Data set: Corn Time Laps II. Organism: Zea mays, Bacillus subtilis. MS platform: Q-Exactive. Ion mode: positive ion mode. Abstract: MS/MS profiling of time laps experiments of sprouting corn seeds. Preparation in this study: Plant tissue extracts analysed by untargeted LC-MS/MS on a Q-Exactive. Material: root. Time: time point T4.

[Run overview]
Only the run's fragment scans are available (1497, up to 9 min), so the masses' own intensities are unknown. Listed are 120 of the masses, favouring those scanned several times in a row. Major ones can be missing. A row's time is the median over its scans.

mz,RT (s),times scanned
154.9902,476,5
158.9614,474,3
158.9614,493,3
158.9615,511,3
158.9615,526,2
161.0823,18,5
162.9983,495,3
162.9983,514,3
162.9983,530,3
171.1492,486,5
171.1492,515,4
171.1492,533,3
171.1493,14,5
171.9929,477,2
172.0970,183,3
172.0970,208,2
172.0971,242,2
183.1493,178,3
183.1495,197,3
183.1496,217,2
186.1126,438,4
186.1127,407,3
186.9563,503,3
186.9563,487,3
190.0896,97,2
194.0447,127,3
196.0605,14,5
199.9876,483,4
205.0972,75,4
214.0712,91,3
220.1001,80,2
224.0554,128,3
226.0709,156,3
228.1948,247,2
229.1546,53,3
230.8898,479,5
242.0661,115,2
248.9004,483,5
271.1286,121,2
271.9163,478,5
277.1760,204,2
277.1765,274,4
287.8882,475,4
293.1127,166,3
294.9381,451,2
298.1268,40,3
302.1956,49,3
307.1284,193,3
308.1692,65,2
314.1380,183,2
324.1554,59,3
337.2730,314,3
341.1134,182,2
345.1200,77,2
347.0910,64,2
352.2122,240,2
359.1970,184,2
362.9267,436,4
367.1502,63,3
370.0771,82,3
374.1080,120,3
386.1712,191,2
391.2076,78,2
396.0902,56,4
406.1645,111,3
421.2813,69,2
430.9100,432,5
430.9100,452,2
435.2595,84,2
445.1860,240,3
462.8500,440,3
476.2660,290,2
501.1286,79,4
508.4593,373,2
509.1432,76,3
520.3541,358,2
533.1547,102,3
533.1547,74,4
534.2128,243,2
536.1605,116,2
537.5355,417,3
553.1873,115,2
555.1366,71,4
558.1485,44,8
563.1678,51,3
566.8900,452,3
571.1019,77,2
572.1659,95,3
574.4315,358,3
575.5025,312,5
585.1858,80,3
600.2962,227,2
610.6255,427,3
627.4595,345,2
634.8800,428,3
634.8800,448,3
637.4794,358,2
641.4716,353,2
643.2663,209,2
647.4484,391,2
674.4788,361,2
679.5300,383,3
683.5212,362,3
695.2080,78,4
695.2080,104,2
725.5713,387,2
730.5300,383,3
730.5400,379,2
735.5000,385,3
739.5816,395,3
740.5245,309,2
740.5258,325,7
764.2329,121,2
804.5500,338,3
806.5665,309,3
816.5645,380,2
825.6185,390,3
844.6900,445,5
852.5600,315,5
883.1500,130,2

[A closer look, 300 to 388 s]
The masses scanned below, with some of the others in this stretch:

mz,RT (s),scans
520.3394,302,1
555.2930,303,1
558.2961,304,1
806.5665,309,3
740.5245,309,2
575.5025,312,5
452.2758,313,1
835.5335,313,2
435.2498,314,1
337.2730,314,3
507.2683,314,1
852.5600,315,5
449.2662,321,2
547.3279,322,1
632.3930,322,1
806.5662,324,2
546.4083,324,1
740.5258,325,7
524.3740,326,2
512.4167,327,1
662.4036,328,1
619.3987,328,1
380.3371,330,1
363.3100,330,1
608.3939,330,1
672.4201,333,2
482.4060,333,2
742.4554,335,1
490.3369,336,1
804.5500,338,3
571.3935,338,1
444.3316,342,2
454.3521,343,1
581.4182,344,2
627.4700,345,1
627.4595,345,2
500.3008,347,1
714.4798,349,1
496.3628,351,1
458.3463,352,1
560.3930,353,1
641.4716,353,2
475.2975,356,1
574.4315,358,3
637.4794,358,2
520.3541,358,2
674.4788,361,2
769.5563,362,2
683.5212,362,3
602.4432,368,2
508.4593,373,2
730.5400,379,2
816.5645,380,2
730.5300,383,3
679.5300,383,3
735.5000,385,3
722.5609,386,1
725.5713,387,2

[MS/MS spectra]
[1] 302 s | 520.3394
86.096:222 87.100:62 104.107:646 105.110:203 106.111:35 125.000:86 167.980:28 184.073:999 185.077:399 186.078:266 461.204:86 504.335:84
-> Fragments are those of a lysophosphatidylcholine. Mass fits LPC 18:2, C26H50NO7P, as [M+H]+. The chain is known only by its carbons and double bonds.
Peaks: 184.073 C5H15NO4P+; 125.000 C2H6O4P+; 104.107 C5H14NO+; 86.096 C5H12N+

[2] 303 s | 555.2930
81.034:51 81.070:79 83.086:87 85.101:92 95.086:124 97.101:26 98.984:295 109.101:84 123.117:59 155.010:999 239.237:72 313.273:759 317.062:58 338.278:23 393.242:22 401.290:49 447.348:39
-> Probably LPI 16:0, C25H49O12P, as [M+H-H2O]+.
Peaks: 401.290 C22H41O6+; 317.062 C9H18O10P+; 313.273 C19H37O3+; 239.237 C16H31O+; 155.010 C3H8O5P+; 123.117 C9H15+; 109.101 C8H13+; 98.984 H4O4P+; 95.086 C7H11+; 85.101 C6H13+; 83.086 C6H11+; 81.070 C6H9+; 81.034 C5H5O+

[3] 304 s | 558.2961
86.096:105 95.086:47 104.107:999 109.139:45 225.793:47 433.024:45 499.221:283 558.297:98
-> Elutes with scan 1, and the two masses fit one molecule, C26H50NO7P, as [M+H]+ there and [M+K]+ here. A weak lead: LPC 18:2, C26H50NO7P, [M+K]+.
Peaks: 558.297 precursor; 499.221 C23H41KO7P+ (loss of C3H9N); 104.107 C5H14NO+; 95.086 C7H11+; 86.096 C5H12N+

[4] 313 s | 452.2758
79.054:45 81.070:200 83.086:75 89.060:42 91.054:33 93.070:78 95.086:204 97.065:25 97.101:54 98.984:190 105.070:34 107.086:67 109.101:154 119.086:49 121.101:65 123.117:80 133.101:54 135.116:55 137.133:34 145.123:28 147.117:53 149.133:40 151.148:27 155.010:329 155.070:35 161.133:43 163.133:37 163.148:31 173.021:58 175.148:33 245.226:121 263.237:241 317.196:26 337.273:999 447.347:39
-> The ion is C21H43NO7P+.
Peaks: 263.237 C18H31O+; 245.226 C18H29+; 173.021 C3H10O6P+; 161.133 C12H17+; 155.010 C3H8O5P+; 147.117 C11H15+; 135.116 C10H15+; 133.101 C10H13+; 123.117 C9H15+; 121.101 C9H13+; 119.086 C9H11+; 109.101 C8H13+; 107.086 C8H11+; 98.984 H4O4P+; 97.101 C7H13+; 95.086 C7H11+; 93.070 C7H9+; 89.060 C4H9O2+; 83.086 C6H11+; 81.070 C6H9+; 79.054 C6H7+

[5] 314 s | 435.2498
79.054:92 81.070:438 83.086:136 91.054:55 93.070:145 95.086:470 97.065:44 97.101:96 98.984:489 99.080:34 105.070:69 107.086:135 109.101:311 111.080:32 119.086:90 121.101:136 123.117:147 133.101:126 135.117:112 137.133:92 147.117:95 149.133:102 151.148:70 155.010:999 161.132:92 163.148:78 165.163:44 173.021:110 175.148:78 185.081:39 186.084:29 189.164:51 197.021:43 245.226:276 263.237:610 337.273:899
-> A weak lead: LPA 18:2, C21H39O7P, [M+H]+.
Peaks: 337.273 C21H37O3+ (loss of H3PO4); 263.237 C18H31O+; 245.226 C18H29+; 197.021 C5H10O6P+; 189.164 C14H21+; 175.148 C13H19+; 173.021 C3H10O6P+; 165.163 C12H21+; 163.148 C12H19+; 161.132 C12H17+; 155.010 C3H8O5P+; 151.148 C11H19+; 149.133 C11H17+; 147.117 C11H15+; 137.133 C10H17+; 135.117 C10H15+; 133.101 C10H13+; 123.117 C9H15+; 121.101 C9H13+; 119.086 C9H11+; 109.101 C8H13+; 107.086 C8H11+; 105.070 C8H9+; 98.984 H4O4P+; 97.101 C7H13+; 97.065 C6H9O+; 95.086 C7H11+; 93.070 C7H9+; 91.054 C7H7+; 83.086 C6H11+; 81.070 C6H9+; 79.054 C6H7+

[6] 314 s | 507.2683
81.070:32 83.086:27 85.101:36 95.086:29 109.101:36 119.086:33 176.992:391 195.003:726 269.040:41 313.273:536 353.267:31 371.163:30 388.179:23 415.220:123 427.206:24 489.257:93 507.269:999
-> Lipid LPG 16:0 (C22H45O9P, [M+Na]+); chains and positions are not fixed.
Peaks: 507.269 precursor; 489.257 C22H43NaO8P+ (loss of H2O); 415.220 C19H37NaO6P+ (loss of C3H8O3); 313.273 C19H37O3+; 195.003 C3H9NaO6P+; 176.992 C3H7NaO5P+; 119.086 C9H11+; 109.101 C8H13+; 85.101 C6H13+; 81.070 C6H9+

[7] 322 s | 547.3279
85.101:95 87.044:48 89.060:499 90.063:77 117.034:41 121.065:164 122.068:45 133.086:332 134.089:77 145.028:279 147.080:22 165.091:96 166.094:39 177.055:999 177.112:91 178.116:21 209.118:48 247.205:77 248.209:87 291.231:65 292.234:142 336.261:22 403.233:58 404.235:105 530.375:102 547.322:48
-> Low-mass fragments fit 133.086 C6H13O3+, 121.065 C8H9O+, 89.060 C4H9O2+, 85.101 C6H13+. Often a marker: 133.086 (polyethylene glycol unit), 89.060 (polyethylene glycol unit); isomers are possible.

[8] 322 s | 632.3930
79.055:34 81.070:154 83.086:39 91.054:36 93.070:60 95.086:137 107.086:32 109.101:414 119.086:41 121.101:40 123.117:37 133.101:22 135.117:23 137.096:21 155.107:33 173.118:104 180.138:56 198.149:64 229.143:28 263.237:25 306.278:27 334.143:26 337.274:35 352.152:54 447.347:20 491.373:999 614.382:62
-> The ion is C32H59NO9P+.
Peaks: 614.382 C32H57NO8P+ (loss of H2O); 491.373 C30H51O5+; 352.152 C14H27NO7P+; 198.149 C11H20NO2+; 180.138 C11H18NO+; 173.118 C9H17O3+; 119.086 C9H11+; 109.101 C8H13+; 95.086 C7H11+; 93.070 C7H9+; 81.070 C6H9+

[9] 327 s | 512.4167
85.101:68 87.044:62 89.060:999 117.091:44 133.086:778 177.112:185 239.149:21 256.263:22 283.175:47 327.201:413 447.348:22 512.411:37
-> Ion C26H58NO8+, likely [M+NH4]+ of C26H54O8; structure open.
Peaks: 512.411 precursor; 327.201 C14H31O8+; 283.175 C12H27O7+; 177.112 C8H17O4+; 133.086 C6H13O3+; 117.091 C6H13O2+; 89.060 C4H9O2+; 87.044 C4H7O2+; 85.101 C6H13+

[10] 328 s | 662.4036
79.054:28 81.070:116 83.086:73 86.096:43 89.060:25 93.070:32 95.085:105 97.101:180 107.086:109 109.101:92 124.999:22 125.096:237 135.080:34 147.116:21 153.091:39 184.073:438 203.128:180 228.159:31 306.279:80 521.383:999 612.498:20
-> Tentative composition C33H61NO10P+.
Peaks: 521.383 C31H53O6+; 306.279 C20H36NO+; 203.128 C10H19O4+; 184.073 C5H15NO4P+; 125.096 C8H13O+; 109.101 C8H13+; 107.086 C8H11+; 97.101 C7H13+; 95.085 C7H11+; 86.096 C5H12N+; 83.086 C6H11+; 81.070 C6H9+

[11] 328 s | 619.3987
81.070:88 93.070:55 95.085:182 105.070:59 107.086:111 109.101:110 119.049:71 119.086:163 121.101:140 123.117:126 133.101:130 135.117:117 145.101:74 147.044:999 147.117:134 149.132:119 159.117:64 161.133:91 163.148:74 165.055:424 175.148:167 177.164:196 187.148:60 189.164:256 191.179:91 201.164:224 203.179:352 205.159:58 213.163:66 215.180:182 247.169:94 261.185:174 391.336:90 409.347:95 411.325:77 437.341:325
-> [M+H]+ of C39H54O6; a weak lead is 3-O-cis-Coumaroylmaslinic acid, CC1(C)CCC2(C(=O)O)CCC3(C)C(=CCC4C5(C)CC(O)C(OC(=O)C=Cc6ccc(O)cc6)C(C)(C)C5CCC43C)C2C1 or something close to it.
Peaks: 437.341 C30H45O2+; 411.325 C28H43O2+; 409.347 C29H45O+; 391.336 C29H43+; 261.185 C17H25O2+; 247.169 C16H23O2+; 215.180 C16H23+; 213.163 C16H21+; 205.159 C14H21O+; 203.179 C15H23+; 201.164 C15H21+; 191.179 C14H23+; 189.164 C14H21+; 187.148 C14H19+; 177.164 C13H21+; 175.148 C13H19+; 165.055 C9H9O3+; 163.148 C12H19+; 161.133 C12H17+; 159.117 C12H15+; 149.132 C11H17+; 147.117 C11H15+; 147.044 C9H7O2+; 145.101 C11H13+; 135.117 C10H15+; 133.101 C10H13+; 123.117 C9H15+; 121.101 C9H13+; 119.086 C9H11+; 119.049 C8H7O+; 109.101 C8H13+; 107.086 C8H11+; 105.070 C8H9+; 95.085 C7H11+; 93.070 C7H9+; 81.070 C6H9+
Chance of each structure for C39H54O6 [M+H]+: 17% 3-O-cis-Coumaroylmaslinic acid, CC1(C)CCC2(C(=O)O)CCC3(C)C(=CCC4C5(C)CC(O)C(OC(=O)C=Cc6ccc(O)cc6)C(C)(C)C5CCC43C)C2C1; 9% CC1CCC2(C(=O)O)CCC3(C)C(=CCC4C5(C)CC(O)C(OC(=O)C=Cc6ccc(O)cc6)C(C)(C)C5CCC43C)C2C1C; 74% something else

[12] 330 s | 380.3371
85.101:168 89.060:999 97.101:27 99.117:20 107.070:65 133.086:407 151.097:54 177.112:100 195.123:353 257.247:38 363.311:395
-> Likely 3,6,9,12-Tetraoxatetracosan-1-ol, CCCCCCCCCCCCOCCOCCOCCOCCO or a close isomer (C20H42O5, [M+NH4]+). Likely class: Organooxygen compounds.
Peaks: 363.311 C20H43O5+ (loss of NH3); 195.123 C8H19O5+; 151.097 C6H15O4+; 107.070 C4H11O3+; 85.101 C6H13+

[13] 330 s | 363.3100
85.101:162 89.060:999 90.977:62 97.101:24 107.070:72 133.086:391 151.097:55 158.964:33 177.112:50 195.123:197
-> Comes out with scan 12, and the two masses fit one molecule, C20H42O5, as [M+NH4]+ there and [M+H]+ here. That would make the ion C20H43O5+.
Peaks: 195.123 C8H19O5+; 151.097 C6H15O4+; 107.070 C4H11O3+; 85.101 C6H13+

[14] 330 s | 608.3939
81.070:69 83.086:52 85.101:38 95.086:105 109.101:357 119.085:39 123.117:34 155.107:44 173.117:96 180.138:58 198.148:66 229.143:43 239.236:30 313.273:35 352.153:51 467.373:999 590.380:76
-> The ion is C30H59NO9P+.
Peaks: 590.380 C30H57NO8P+ (loss of H2O); 467.373 C28H51O5+; 352.153 C14H27NO7P+; 229.143 C12H21O4+; 198.148 C11H20NO2+; 180.138 C11H18NO+; 173.117 C9H17O3+; 155.107 C9H15O2+; 109.101 C8H13+; 95.086 C7H11+; 83.086 C6H11+; 81.070 C6H9+

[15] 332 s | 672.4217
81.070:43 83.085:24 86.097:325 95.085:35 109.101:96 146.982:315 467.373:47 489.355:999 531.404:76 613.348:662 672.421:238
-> Lipid PC 25:1;O (C33H64NO9P, [M+Na]+); chains and positions are not fixed.
Peaks: 672.421 precursor; 613.348 C30H55NaO9P+ (loss of C3H9N); 146.982 C2H5NaO4P+; 109.101 C8H13+; 86.097 C5H12N+; 81.070 C6H9+

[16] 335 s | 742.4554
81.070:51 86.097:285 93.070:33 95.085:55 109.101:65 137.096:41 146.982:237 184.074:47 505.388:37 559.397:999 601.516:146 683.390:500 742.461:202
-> Low-mass fragments fit 109.101 C8H13+, 95.085 C7H11+, 86.097 C5H12N+, 81.070 C6H9+.

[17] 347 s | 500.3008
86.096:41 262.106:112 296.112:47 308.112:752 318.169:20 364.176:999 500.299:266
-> Candidate ion formulas, none certain: C29H42NO6+, score 0.81. Assuming C29H42NO6+: assigned ions: 364.176 C19H26NO6+, 308.112 C15H18NO6+, 296.112 C14H18NO6+, 262.106 C14H16NO4+, 86.096 C5H12N+.

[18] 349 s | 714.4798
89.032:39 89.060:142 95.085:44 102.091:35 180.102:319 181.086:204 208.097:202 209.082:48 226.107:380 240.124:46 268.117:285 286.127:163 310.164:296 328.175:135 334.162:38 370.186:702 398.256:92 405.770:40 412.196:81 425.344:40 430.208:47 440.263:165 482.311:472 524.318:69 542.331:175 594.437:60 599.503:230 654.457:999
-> Neutral losses: C2H4O2 to 654.457. Candidate ion formulas, none certain: C38H68NO11+, score 0.54. Assuming C38H68NO11+: fragment formulas: 654.457 C36H64NO9+, 594.437 C34H60NO7+, 542.331 C28H48NO9+, 482.311 C26H44NO7+, 440.263 C23H38NO7+, 430.208 C20H32NO9+, 412.196 C20H30NO8+, 398.256 C21H36NO6+, 370.186 C18H28NO7+, 328.175 C16H26NO6+, 310.164 C16H24NO5+, 286.127 C13H20NO6+, 268.117 C13H18NO5+, 240.124 C12H18NO4+, 226.107 C11H16NO4+, 209.082 C11H13O4+, 208.097 C11H14NO3+, 181.086 C10H13O3+, 180.102 C10H14NO2+, 95.085 C7H11+.

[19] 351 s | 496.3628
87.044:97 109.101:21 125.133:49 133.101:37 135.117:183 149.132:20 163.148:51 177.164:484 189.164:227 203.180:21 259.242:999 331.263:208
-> Ion C28H50NO6+, likely [M+NH4]+ of C28H46O6; structure open.
Peaks: 331.263 C22H35O2+; 259.242 C19H31+; 189.164 C14H21+; 177.164 C13H21+; 163.148 C12H19+; 135.117 C10H15+; 125.133 C9H17+; 87.044 C4H7O2+

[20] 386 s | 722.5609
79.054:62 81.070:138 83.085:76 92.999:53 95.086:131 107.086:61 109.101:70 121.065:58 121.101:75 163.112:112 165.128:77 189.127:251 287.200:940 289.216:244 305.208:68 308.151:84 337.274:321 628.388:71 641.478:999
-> Low-mass fragments fit 121.101 C9H13+, 121.065 C8H9O+, 109.101 C8H13+, 107.086 C8H11+, 95.086 C7H11+, 83.085 C6H11+, 81.070 C6H9+, 79.054 C6H7+.

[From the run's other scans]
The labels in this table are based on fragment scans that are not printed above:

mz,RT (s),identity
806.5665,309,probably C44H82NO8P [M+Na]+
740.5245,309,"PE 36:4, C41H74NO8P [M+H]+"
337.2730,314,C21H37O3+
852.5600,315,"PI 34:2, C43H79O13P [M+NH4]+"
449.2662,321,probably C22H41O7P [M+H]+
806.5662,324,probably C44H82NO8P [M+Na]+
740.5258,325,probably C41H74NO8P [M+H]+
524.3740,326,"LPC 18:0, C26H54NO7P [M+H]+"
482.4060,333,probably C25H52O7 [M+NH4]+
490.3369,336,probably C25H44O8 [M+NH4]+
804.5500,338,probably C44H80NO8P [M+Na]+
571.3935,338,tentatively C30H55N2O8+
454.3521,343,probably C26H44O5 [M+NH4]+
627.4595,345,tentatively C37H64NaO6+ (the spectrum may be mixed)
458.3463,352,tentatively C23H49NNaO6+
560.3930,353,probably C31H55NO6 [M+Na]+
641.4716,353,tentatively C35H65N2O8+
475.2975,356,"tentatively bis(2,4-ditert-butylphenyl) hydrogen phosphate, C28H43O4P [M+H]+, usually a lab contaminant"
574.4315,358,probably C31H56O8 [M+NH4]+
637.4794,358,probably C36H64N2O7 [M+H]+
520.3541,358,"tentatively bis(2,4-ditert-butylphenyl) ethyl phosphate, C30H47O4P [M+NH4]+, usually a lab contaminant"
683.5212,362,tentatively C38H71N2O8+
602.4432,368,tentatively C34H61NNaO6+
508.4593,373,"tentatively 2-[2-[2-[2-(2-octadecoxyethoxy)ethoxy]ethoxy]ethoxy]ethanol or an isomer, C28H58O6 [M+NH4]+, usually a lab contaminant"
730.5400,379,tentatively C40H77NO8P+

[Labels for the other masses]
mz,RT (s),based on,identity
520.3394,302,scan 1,"LPC 18:2, C26H50NO7P [M+H]+"
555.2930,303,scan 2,"likely LPI 16:0, C25H49O12P [M+H-H2O]+"
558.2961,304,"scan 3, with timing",probably [M+K]+ of the molecule that gives 520.3394 (LPC 18:2)
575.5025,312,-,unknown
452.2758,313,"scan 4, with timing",probably [M+NH4]+ of the molecule that gives 435.2498 (tentatively LPA 18:2)
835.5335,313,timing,probably [M+H]+ of the molecule that gives 852.5600 (PI 34:2)
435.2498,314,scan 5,"tentatively LPA 18:2, C21H39O7P [M+H]+"
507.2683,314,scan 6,"LPG 16:0, C22H45O9P [M+Na]+"
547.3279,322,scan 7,unknown
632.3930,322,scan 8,C32H59NO9P+
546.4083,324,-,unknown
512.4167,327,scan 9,probably C26H54O8 [M+NH4]+
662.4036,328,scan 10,tentatively C33H61NO10P+
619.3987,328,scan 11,"tentatively 3-O-cis-Coumaroylmaslinic acid or an isomer, C39H54O6 [M+H]+"
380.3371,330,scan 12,"likely 3,6,9,12-Tetraoxatetracosan-1-ol or an isomer, C20H42O5 [M+NH4]+, usually a lab contaminant"
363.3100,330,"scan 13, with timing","probably [M+H]+ of the molecule that gives 380.3371 (likely 3,6,9,12-Tetraoxatetracosan-1-ol or an isomer), usually a lab contaminant"
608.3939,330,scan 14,C30H59NO9P+
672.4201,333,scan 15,"PC 25:1;O, C33H64NO9P [M+Na]+"
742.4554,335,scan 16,unknown
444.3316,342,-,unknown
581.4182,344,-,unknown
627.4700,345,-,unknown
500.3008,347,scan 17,unknown
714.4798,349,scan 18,unknown
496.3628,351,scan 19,probably C28H46O6 [M+NH4]+
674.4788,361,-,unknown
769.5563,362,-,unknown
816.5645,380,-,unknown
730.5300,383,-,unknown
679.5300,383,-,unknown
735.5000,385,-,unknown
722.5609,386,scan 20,unknown
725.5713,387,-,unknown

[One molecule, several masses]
- At 302 s, 2 masses probably come from one molecule, LPC 18:2 (C26H50NO7P): 520.3394 [M+H]+ and 558.2961 [M+K]+.
- At 314 s, 2 masses probably come from one molecule, tentatively LPA 18:2 (C21H39O7P): 435.2498 [M+H]+ and 452.2758 [M+NH4]+.
- At 315 s, 2 masses probably come from one molecule, PI 34:2 (C43H79O13P): 852.5600 [M+NH4]+ and 835.5335 [M+H]+.
- At 330 s, 2 masses probably come from one molecule, likely 3,6,9,12-Tetraoxatetracosan-1-ol or an isomer (C20H42O5), usually a lab contaminant: 380.3371 [M+NH4]+ and 363.3100 [M+H]+.